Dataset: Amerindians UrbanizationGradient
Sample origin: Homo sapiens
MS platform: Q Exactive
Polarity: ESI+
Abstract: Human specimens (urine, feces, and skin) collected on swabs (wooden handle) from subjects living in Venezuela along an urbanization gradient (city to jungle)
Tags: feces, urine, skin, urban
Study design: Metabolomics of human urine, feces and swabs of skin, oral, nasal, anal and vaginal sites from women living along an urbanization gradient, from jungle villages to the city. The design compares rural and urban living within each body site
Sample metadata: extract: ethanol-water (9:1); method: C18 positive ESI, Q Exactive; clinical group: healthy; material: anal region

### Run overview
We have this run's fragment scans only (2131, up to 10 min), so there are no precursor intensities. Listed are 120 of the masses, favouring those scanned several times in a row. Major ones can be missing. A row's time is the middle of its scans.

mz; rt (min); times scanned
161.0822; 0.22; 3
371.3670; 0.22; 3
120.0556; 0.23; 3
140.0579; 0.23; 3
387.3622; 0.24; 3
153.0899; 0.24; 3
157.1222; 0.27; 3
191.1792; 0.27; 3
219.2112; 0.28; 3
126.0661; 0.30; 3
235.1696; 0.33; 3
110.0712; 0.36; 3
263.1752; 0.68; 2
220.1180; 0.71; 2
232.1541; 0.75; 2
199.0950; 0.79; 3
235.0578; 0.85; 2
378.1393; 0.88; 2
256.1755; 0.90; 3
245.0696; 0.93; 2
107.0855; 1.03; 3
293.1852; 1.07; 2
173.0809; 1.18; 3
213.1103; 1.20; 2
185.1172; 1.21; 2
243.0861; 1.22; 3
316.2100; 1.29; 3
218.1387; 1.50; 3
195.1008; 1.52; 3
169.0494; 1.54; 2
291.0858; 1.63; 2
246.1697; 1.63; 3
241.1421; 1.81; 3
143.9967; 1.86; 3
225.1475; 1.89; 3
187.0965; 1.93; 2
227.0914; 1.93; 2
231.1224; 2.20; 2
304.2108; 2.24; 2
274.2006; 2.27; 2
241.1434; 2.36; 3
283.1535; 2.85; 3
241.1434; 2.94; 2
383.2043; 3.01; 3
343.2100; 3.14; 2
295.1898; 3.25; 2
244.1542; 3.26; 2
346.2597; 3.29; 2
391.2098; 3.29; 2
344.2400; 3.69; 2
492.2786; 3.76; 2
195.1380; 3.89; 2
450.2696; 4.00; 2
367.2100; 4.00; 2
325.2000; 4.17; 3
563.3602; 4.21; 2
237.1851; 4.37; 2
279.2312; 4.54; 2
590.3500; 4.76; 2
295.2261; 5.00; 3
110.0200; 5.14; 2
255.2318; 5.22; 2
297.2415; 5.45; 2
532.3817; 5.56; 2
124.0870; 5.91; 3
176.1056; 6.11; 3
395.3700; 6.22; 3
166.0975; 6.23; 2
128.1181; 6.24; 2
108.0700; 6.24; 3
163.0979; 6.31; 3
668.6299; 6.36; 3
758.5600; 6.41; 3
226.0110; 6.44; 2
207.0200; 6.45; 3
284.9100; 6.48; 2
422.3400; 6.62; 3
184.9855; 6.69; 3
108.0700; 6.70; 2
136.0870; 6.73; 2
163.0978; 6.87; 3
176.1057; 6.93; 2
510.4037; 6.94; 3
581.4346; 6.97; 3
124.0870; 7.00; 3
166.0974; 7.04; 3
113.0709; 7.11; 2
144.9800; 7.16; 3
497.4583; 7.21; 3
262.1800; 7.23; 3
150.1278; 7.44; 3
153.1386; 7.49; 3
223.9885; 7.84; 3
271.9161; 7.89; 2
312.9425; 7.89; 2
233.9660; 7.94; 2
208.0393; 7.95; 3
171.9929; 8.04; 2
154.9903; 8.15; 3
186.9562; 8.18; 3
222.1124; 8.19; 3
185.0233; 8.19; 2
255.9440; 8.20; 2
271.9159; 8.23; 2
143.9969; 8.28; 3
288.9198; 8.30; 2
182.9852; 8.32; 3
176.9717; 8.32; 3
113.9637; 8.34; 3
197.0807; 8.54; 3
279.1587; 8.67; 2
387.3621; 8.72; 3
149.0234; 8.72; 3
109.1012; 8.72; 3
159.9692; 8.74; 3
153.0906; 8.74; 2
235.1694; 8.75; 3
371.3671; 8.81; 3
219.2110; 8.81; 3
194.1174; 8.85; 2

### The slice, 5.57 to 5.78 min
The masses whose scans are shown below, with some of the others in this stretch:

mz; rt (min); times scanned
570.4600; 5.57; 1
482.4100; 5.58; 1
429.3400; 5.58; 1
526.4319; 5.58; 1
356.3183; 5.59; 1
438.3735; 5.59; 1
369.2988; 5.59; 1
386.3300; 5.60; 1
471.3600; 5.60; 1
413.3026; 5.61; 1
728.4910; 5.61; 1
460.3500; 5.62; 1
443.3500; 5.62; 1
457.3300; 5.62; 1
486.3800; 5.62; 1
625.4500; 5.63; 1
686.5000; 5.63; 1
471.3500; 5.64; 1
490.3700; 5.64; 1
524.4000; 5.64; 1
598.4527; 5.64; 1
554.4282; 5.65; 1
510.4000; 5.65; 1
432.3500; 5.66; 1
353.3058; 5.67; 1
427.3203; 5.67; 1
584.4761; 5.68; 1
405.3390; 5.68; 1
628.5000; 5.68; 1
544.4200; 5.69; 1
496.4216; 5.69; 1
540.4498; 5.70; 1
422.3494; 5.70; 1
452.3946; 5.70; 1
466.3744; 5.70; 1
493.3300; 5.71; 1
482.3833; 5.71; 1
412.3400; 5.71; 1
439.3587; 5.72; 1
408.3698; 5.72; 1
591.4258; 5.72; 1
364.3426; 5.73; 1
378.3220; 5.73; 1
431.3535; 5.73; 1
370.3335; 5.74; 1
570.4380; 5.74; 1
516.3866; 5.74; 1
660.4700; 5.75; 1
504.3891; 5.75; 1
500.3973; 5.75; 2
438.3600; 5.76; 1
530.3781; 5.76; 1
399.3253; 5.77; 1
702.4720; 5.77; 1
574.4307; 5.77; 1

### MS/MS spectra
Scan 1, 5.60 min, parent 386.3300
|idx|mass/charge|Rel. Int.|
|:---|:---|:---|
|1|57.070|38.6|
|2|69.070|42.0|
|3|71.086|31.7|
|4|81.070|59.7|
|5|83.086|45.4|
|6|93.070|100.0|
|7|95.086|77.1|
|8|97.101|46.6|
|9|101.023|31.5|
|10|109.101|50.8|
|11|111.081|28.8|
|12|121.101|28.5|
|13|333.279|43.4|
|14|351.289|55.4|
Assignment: By mass alone: 111.081 C7H11O+, 109.101 C8H13+, 101.023 C4H5O3+, 97.101 C7H13+, 95.086 C7H11+, 93.070 C7H9+, 83.086 C6H11+, 81.070 C6H9+, 71.086 C5H11+, 69.070 C5H9+, 57.070 C4H9+.

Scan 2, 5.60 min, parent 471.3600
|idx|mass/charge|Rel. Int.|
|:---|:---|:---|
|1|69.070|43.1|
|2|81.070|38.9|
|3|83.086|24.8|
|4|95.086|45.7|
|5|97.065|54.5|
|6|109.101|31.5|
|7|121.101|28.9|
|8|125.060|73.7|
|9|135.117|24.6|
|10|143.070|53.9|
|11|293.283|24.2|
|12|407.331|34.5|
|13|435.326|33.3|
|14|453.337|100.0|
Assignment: Tentative composition C29H47N2O3+. This ion alone may not settle the call.
Fragment ions:
  69.070 C5H9+
  81.070 C6H9+
  83.086 C6H11+
  95.086 C7H11+
  97.065 C6H9O+
  109.101 C8H13+
  125.060 C7H9O2+
  135.117 C10H15+
  143.070 C7H11O3+
  293.283 C20H37O+ loss of C9H10N2O2

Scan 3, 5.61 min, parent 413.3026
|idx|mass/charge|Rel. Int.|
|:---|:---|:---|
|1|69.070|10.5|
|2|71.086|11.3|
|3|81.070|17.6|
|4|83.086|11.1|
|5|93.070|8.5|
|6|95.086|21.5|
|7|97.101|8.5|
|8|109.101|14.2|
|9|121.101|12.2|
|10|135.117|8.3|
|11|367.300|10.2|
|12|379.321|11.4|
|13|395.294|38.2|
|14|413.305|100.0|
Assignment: Tentative composition C27H41O3+. Possibly formed in the source.
Fragment ions:
  69.070 C5H9+
  71.086 C5H11+
  81.070 C6H9+
  83.086 C6H11+
  93.070 C7H9+
  95.086 C7H11+
  97.101 C7H13+
  109.101 C8H13+
  135.117 C10H15+
  367.300 C26H39O+ loss of CH2O2
  395.294 C27H39O2+ loss of H2O
  413.305 C27H41O3+ (precursor)

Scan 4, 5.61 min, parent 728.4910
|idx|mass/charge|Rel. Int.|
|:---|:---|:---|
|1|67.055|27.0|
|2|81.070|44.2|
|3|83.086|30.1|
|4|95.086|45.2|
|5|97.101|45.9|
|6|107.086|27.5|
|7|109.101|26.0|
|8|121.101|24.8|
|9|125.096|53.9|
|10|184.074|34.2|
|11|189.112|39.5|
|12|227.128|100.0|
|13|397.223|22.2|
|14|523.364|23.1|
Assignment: By mass alone: 109.101 C8H13+, 107.086 C8H11+, 97.101 C7H13+, 95.086 C7H11+, 83.086 C6H11+, 81.070 C6H9+, 67.055 C5H7+. Ranked ion formulas (unconfirmed): C39H70NO11+, score 0.16.

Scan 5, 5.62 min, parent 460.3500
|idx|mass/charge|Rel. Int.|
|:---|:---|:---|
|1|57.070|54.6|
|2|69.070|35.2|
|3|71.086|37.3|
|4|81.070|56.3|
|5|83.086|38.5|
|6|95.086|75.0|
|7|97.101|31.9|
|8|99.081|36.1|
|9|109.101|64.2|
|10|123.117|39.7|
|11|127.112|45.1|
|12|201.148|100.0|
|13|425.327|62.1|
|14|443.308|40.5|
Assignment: Tentative composition C29H47O4+. The selected precursor is its M+1 isotope peak.

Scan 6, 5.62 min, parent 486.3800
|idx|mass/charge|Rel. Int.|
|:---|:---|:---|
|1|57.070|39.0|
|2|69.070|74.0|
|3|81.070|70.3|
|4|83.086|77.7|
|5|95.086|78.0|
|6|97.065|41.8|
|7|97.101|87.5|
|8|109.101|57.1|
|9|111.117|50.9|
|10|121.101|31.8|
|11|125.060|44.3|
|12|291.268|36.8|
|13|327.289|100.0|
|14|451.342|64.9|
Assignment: Tentative composition C27H52NO6+.
Fragment ions:
  57.070 C4H9+
  69.070 C5H9+
  81.070 C6H9+
  83.086 C6H11+
  95.086 C7H11+
  97.065 C6H9O+
  97.101 C7H13+
  109.101 C8H13+
  111.117 C8H15+
  125.060 C7H9O2+
  291.268 C20H35O+ loss of C7H17NO5
  327.289 C20H39O3+ loss of C7H13NO3
  451.342 C27H47O5+ loss of H2O + NH3

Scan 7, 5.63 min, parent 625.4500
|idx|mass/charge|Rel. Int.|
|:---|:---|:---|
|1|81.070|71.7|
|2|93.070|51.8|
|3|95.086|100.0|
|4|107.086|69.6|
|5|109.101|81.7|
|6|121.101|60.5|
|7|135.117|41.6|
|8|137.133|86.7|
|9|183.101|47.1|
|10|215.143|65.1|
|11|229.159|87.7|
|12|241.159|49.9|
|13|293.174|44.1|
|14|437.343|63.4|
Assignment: By mass alone: 137.133 C10H17+, 135.117 C10H15+, 109.101 C8H13+, 107.086 C8H11+, 95.086 C7H11+, 93.070 C7H9+, 81.070 C6H9+.

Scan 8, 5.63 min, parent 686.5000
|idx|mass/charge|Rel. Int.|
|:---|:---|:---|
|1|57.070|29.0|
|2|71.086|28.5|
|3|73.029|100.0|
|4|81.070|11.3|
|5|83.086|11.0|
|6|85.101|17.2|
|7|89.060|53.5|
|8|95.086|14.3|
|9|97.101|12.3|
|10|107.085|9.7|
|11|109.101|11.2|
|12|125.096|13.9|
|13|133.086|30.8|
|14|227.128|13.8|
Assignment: By mass alone: 109.101 C8H13+, 107.085 C8H11+, 97.101 C7H13+, 95.086 C7H11+, 89.060 C4H9O2+, 85.101 C6H13+, 83.086 C6H11+, 81.070 C6H9+, 73.029 C3H5O2+, 71.086 C5H11+, 57.070 C4H9+. Often a marker: 89.060 (polyethylene glycol unit); isomers are possible.

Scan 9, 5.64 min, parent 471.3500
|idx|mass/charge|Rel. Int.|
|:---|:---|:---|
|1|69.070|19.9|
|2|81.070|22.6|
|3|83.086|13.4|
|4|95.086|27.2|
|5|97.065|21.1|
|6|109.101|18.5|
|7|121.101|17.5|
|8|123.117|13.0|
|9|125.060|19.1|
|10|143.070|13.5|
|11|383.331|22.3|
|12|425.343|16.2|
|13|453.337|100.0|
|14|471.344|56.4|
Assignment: By mass alone: 143.070 C7H11O3+, 125.060 C7H9O2+, 123.117 C9H15+, 109.101 C8H13+, 97.065 C6H9O+, 95.086 C7H11+, 83.086 C6H11+, 81.070 C6H9+, 69.070 C5H9+.

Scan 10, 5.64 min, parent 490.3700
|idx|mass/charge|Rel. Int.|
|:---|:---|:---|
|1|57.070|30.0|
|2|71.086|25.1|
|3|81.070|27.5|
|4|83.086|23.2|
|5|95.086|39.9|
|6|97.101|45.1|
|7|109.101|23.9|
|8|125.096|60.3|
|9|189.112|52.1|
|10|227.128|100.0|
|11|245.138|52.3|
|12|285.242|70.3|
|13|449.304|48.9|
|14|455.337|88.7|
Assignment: Tentative composition C26H52NO7+.
Fragment ions:
  57.070 C4H9+
  71.086 C5H11+
  81.070 C6H9+
  83.086 C6H11+
  95.086 C7H11+
  97.101 C7H13+
  109.101 C8H13+
  189.112 C9H17O4+
  227.128 C12H19O4+
  245.138 C12H21O5+
  285.242 C17H33O3+
  455.337 C26H47O6+ loss of H2O + NH3

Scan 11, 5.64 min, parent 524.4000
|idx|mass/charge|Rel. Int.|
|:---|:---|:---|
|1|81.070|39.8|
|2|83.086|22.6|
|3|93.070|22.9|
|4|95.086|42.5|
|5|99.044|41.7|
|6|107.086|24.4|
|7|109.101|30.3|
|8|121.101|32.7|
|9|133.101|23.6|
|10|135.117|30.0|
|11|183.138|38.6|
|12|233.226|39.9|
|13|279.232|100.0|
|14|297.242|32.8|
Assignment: By mass alone: 135.117 C10H15+, 109.101 C8H13+, 107.086 C8H11+, 99.044 C5H7O2+, 95.086 C7H11+, 93.070 C7H9+, 83.086 C6H11+, 81.070 C6H9+.

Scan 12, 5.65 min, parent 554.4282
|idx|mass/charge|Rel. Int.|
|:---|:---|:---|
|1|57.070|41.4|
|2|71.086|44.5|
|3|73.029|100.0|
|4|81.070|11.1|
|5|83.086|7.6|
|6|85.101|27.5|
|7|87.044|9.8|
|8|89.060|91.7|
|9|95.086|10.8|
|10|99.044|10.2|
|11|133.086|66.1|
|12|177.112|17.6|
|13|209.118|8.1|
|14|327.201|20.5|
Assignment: C28H60NO9+; most likely C28H56O9 as [M+NH4]+. No structure assigned. This scan alone may not settle the call.
Structure candidates for C28H56O9 [M+NH4]+, most likely first:
  CCCCCCCCCCCCCC(=O)OCCOCCOCCOCCOCCOCCOCCO, p=0.18
  none of these, p=0.82
Fragment ions:
  57.070 C4H9+
  71.086 C5H11+
  73.029 C3H5O2+
  81.070 C6H9+
  83.086 C6H11+
  85.101 C6H13+
  87.044 C4H7O2+
  89.060 C4H9O2+
  95.086 C7H11+
  99.044 C5H7O2+
  177.112 C8H17O4+
  209.118 C12H17O3+
  327.201 C14H31O8+

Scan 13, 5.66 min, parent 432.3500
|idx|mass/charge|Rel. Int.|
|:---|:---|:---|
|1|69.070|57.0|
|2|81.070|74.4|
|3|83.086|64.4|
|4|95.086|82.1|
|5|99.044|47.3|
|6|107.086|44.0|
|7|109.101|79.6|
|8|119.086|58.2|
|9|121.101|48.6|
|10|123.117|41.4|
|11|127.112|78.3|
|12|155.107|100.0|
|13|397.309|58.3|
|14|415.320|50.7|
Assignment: Ranked ion formulas (unconfirmed): C24H50NO3S+, score 0.64. If right, neutral C24H49NO3S, [M+H]+. Under C24H50NO3S+: peaks explained: 155.107 C9H15O2+, 127.112 C8H15O+, 123.117 C9H15+, 119.086 C9H11+, 109.101 C8H13+, 107.086 C8H11+, 99.044 C5H7O2+, 95.086 C7H11+, 83.086 C6H11+, 81.070 C6H9+, 69.070 C5H9+.

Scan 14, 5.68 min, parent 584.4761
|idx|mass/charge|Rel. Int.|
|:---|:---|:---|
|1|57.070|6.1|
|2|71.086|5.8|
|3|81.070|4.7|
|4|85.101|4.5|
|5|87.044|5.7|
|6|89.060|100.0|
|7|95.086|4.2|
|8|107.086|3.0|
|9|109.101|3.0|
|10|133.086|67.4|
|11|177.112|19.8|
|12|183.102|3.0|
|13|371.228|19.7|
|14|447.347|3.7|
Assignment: [M+NH4]+ of C30H62O9; a weak lead is CCCCCCCCCCCCCCOCCOCCOCCOCCOCCOCCOCCOCCO or something close to it. Likely class: Organooxygen compounds.
Fragment ions:
  57.070 C4H9+
  71.086 C5H11+
  81.070 C6H9+
  85.101 C6H13+
  87.044 C4H7O2+
  89.060 C4H9O2+
  95.086 C7H11+
  177.112 C8H17O4+
  371.228 C16H35O9+

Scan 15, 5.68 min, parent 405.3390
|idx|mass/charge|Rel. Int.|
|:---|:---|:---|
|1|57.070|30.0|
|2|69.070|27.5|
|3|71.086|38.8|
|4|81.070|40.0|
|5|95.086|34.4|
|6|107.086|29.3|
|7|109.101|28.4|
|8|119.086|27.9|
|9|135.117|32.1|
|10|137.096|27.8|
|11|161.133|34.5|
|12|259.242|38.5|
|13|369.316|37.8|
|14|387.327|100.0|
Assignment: By mass alone: 161.133 C12H17+, 135.117 C10H15+, 119.086 C9H11+, 109.101 C8H13+, 107.086 C8H11+, 95.086 C7H11+, 81.070 C6H9+, 71.086 C5H11+, 69.070 C5H9+, 57.070 C4H9+.

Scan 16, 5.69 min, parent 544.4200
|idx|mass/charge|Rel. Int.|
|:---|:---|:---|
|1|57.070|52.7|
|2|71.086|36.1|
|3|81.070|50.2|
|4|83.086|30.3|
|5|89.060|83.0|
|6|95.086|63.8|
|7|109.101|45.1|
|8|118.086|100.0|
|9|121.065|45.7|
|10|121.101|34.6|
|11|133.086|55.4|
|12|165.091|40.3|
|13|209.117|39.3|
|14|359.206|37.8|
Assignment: Tentative composition C30H58NO7+. This scan alone may not settle the call.
Fragment ions:
  57.070 C4H9+
  71.086 C5H11+
  81.070 C6H9+
  83.086 C6H11+
  95.086 C7H11+
  109.101 C8H13+
  121.065 C8H9O+
  165.091 C10H13O2+
  209.117 C12H17O3+
  359.206 C18H31O7+ loss of C12H27N

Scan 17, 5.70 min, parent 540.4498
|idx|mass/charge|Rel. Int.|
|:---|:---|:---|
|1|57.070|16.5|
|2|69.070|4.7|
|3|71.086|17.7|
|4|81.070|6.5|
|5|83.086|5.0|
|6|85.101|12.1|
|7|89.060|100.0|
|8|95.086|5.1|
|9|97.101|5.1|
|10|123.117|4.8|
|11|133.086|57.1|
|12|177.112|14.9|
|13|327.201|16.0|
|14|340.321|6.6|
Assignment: [M+NH4]+ of C28H58O8; a weak lead is CCCCCCCCCCCCCCOCCOCCOCCOCCOCCOCCOCCO or something close to it. Likely class: Organooxygen compounds.
Structure candidates for C28H58O8 [M+NH4]+, most likely first:
  CCCCCCCCCCCCCCOCCOCCOCCOCCOCCOCCOCCO, p=0.26
  none of these, p=0.74
Fragment ions:
  57.070 C4H9+
  69.070 C5H9+
  71.086 C5H11+
  81.070 C6H9+
  83.086 C6H11+
  85.101 C6H13+
  95.086 C7H11+
  97.101 C7H13+
  123.117 C9H15+
  327.201 C14H31O8+

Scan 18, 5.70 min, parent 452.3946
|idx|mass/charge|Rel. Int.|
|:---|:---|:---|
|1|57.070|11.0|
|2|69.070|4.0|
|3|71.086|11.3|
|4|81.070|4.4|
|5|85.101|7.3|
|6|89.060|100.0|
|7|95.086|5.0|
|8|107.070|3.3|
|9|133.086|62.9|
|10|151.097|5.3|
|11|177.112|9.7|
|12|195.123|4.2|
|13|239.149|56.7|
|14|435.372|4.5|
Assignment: Likely CCCCCCCCCCCCCCOCCOCCOCCOCCOCCO or a close isomer (C24H50O6, [M+NH4]+). Likely class: Organooxygen compounds.
Fragment ions:
  57.070 C4H9+
  69.070 C5H9+
  71.086 C5H11+
  81.070 C6H9+
  85.101 C6H13+
  95.086 C7H11+
  151.097 C6H15O4+
  195.123 C8H19O5+
  239.149 C10H23O6+

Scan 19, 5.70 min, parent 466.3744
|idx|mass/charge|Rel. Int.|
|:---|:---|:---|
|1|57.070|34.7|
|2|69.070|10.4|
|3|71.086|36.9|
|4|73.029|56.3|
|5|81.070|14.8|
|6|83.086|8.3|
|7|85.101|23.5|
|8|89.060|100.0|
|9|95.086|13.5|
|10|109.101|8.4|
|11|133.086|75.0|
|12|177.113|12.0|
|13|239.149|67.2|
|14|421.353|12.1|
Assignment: C24H52NO7+; most likely C24H48O7 as [M+NH4]+. No structure assigned. This scan alone may not settle the call.
Structure candidates for C24H48O7 [M+NH4]+, most likely first:
  CCCCCCCCCCCCCC(=O)OCCOCCOCCOCCOCCO, p=0.05
  CCCCCCCCCCCCCOCCOCCOCCOCCOCCOC=O (in silico), p=0.05
  CCCCCCCCCCCCOCCOCCOCCOCCOCCOC(C)=O, p=0.03
  none of these, p=0.87
Fragment ions:
  57.070 C4H9+
  69.070 C5H9+
  71.086 C5H11+
  73.029 C3H5O2+
  81.070 C6H9+
  83.086 C6H11+
  85.101 C6H13+
  95.086 C7H11+
  109.101 C8H13+
  239.149 C10H23O6+
  421.353 C23H49O6+ loss of CH3NO

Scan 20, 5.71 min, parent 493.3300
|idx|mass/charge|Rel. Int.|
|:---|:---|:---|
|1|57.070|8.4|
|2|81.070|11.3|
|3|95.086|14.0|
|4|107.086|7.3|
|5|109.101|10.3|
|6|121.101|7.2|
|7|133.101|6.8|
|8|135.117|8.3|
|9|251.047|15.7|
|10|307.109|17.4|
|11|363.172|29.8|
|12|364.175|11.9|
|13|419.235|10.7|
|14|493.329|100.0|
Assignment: Tentative composition C30H46NaO4+.
Fragment ions:
  57.070 C4H9+
  81.070 C6H9+
  95.086 C7H11+
  107.086 C8H11+
  109.101 C8H13+
  135.117 C10H15+
  493.329 C30H46NaO4+ (precursor)

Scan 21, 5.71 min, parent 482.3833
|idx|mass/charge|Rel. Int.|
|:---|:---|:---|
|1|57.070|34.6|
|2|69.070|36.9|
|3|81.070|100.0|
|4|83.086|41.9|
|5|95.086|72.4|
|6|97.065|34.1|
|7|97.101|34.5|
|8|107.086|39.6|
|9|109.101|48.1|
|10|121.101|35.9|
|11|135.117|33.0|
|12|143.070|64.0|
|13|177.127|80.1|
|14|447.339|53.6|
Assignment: C28H52NO5+; most likely C28H48O5 as [M+NH4]+. No structure assigned.
Fragment ions:
  57.070 C4H9+
  69.070 C5H9+
  81.070 C6H9+
  83.086 C6H11+
  95.086 C7H11+
  97.065 C6H9O+
  97.101 C7H13+
  107.086 C8H11+
  109.101 C8H13+
  135.117 C10H15+
  143.070 C7H11O3+
  177.127 C12H17O+

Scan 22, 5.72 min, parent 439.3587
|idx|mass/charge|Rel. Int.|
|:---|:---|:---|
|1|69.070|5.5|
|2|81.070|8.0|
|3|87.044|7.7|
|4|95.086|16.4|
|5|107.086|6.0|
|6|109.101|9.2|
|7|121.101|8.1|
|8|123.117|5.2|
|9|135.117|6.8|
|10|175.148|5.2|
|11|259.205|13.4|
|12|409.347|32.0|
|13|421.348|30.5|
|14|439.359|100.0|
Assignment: Tentative composition C30H47O2+. This scan alone may not settle the call.
Fragment ions:
  69.070 C5H9+
  81.070 C6H9+
  87.044 C4H7O2+
  95.086 C7H11+
  107.086 C8H11+
  109.101 C8H13+
  123.117 C9H15+
  135.117 C10H15+
  175.148 C13H19+
  259.205 C18H27O+ loss of C12H20O
  409.347 C29H45O+ loss of CH2O
  421.348 C30H45O+ loss of H2O
  439.359 C30H47O2+ (precursor)

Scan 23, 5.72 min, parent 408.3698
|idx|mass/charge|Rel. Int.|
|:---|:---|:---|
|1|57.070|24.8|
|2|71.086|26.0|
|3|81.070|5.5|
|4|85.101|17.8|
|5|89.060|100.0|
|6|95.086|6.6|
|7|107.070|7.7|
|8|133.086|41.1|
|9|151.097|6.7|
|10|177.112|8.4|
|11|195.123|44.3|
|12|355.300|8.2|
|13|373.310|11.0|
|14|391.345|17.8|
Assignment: [M+NH4]+ of C22H46O5; a weak lead is 2-[2-[2-(2-tetradecoxyethoxy)ethoxy]ethoxy]ethanol, CCCCCCCCCCCCCCOCCOCCOCCOCCO or something close to it. Likely class: Organooxygen compounds.
Fragment ions:
  57.070 C4H9+
  71.086 C5H11+
  81.070 C6H9+
  85.101 C6H13+
  95.086 C7H11+
  107.070 C4H11O3+
  151.097 C6H15O4+
  195.123 C8H19O5+

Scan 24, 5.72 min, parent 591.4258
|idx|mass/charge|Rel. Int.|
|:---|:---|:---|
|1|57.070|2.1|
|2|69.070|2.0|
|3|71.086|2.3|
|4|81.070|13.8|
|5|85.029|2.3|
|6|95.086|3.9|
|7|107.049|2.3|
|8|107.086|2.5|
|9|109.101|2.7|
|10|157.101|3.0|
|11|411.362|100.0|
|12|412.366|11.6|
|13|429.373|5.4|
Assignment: [M+H]+ of C35H58O7; a weak lead is CCC(CCC(C)C1CCC2C3C(=O)C=C4CC(OC5OC(CO)C(O)C(O)C5O)CCC4(C)C3CCC12C)C(C)C or something close to it.
Fragment ions:
  81.070 C6H9+
  411.362 C29H47O+ loss of C6H12O6
  429.373 C29H49O2+ loss of C6H10O5

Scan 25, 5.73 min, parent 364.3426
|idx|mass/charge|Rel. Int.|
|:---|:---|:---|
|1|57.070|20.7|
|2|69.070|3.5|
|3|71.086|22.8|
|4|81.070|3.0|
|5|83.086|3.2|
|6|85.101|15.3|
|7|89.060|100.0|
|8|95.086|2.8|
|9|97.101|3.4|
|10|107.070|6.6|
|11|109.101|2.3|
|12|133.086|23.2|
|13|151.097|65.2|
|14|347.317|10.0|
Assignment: [M+NH4]+ of C20H42O4; a weak lead is 2-[2-(2-tetradecoxyethoxy)ethoxy]ethanol, CCCCCCCCCCCCCCOCCOCCOCCO or something close to it. Likely class: Organooxygen compounds.
Fragment ions:
  57.070 C4H9+
  71.086 C5H11+
  85.101 C6H13+
  107.070 C4H11O3+
  151.097 C6H15O4+
  347.317 C20H43O4+ loss of NH3

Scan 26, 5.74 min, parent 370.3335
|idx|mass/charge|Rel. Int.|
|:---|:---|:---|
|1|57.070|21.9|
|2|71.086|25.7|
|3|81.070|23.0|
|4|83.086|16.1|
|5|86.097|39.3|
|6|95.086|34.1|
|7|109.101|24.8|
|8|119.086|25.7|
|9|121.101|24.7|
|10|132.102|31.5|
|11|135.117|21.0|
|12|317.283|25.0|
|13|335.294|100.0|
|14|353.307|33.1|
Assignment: Tentative composition C22H44NO3+. This scan alone may not settle the call.
Fragment ions:
  57.070 C4H9+
  71.086 C5H11+
  81.070 C6H9+
  83.086 C6H11+
  95.086 C7H11+
  109.101 C8H13+
  119.086 C9H11+
  135.117 C10H15+
  317.283 C22H37O+ loss of 2 H2O + NH3
  335.294 C22H39O2+ loss of H2O + NH3
  353.307 C22H41O3+ loss of NH3

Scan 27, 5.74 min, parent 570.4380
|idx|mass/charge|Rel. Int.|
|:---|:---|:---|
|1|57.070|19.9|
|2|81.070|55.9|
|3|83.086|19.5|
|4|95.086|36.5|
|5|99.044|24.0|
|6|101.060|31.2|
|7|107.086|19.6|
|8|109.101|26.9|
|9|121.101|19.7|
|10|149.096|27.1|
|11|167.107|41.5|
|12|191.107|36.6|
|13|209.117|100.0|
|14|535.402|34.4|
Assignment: Precursor loses H2O + NH3 to 535.402. By mass alone: 149.096 C10H13O+, 109.101 C8H13+, 107.086 C8H11+, 101.060 C5H9O2+, 99.044 C5H7O2+, 95.086 C7H11+, 83.086 C6H11+, 81.070 C6H9+, 57.070 C4H9+. Ranked ion formulas (unconfirmed): C32H60NO7+, score 0.47.

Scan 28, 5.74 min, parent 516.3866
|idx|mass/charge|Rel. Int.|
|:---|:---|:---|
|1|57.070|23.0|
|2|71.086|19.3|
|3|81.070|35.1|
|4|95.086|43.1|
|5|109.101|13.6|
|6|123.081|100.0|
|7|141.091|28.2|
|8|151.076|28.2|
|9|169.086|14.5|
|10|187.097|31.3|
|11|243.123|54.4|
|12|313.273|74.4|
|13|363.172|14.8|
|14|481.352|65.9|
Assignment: Tentative composition C28H54NO7+.
Fragment ions:
  57.070 C4H9+
  71.086 C5H11+
  81.070 C6H9+
  95.086 C7H11+
  109.101 C8H13+
  141.091 C8H13O2+
  151.076 C9H11O2+
  169.086 C9H13O3+
  187.097 C9H15O4+
  243.123 C12H19O5+
  313.273 C19H37O3+
  481.352 C28H49O6+ loss of H2O + NH3

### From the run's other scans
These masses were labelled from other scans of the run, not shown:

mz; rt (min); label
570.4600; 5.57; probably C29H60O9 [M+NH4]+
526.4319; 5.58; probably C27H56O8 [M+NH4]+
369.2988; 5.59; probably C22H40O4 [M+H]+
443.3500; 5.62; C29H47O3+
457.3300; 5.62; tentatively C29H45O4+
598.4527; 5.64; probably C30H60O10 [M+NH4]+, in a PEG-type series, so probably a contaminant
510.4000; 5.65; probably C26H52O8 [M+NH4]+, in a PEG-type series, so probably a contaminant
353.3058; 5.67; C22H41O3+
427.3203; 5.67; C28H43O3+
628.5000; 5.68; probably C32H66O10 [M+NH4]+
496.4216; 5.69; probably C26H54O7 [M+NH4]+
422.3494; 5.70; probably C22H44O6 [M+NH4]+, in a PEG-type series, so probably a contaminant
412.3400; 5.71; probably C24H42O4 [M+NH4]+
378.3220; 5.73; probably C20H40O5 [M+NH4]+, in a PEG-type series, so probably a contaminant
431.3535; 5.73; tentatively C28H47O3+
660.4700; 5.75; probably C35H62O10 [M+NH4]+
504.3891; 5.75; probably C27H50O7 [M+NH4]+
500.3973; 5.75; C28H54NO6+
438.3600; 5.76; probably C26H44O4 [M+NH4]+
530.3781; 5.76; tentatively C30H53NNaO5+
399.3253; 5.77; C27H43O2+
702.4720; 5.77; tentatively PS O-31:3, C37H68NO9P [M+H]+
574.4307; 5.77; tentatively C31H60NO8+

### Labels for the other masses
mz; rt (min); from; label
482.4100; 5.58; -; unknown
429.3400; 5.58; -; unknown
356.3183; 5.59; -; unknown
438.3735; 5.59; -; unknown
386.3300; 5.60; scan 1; unknown
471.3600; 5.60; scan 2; tentatively C29H47N2O3+
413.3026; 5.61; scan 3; tentatively C27H41O3+
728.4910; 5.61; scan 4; unknown
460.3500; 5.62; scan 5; perhaps an isotope peak of C29H47O4+
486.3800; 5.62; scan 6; tentatively C27H52NO6+
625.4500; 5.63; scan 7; unknown
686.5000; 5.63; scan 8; unknown
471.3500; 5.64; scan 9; unknown
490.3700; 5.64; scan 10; tentatively C26H52NO7+
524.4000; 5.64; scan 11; unknown
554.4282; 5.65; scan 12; probably C28H56O9 [M+NH4]+, in a PEG-type series, so probably a contaminant
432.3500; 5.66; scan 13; unknown
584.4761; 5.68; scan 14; tentatively CCCCCCCCCCCCCCOCCOCCOCCOCCOCCOCCOCCOCCO or an isomer, C30H62O9 [M+NH4]+, usually a lab contaminant
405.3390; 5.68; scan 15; unknown
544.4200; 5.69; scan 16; tentatively C30H58NO7+
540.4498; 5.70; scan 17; tentatively CCCCCCCCCCCCCCOCCOCCOCCOCCOCCOCCOCCO or an isomer, C28H58O8 [M+NH4]+, usually a lab contaminant
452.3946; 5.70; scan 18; likely CCCCCCCCCCCCCCOCCOCCOCCOCCOCCO or an isomer, C24H50O6 [M+NH4]+, usually a lab contaminant
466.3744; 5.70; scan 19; probably C24H48O7 [M+NH4]+, in a PEG-type series, so probably a contaminant
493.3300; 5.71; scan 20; tentatively C30H46NaO4+
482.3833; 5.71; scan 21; probably C28H48O5 [M+NH4]+
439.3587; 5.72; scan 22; tentatively C30H47O2+
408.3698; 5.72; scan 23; tentatively 2-[2-[2-(2-tetradecoxyethoxy)ethoxy]ethoxy]ethanol or an isomer, C22H46O5 [M+NH4]+, usually a lab contaminant
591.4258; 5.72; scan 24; tentatively CCC(CCC(C)C1CCC2C3C(=O)C=C4CC(OC5OC(CO)C(O)C(O)C5O)CCC4(C)C3CCC12C)C(C)C or an isomer, C35H58O7 [M+H]+
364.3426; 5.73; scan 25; tentatively 2-[2-(2-tetradecoxyethoxy)ethoxy]ethanol or an isomer, C20H42O4 [M+NH4]+, usually a lab contaminant
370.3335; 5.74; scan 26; tentatively C22H44NO3+
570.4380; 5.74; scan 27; unknown
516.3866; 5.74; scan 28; tentatively C28H54NO7+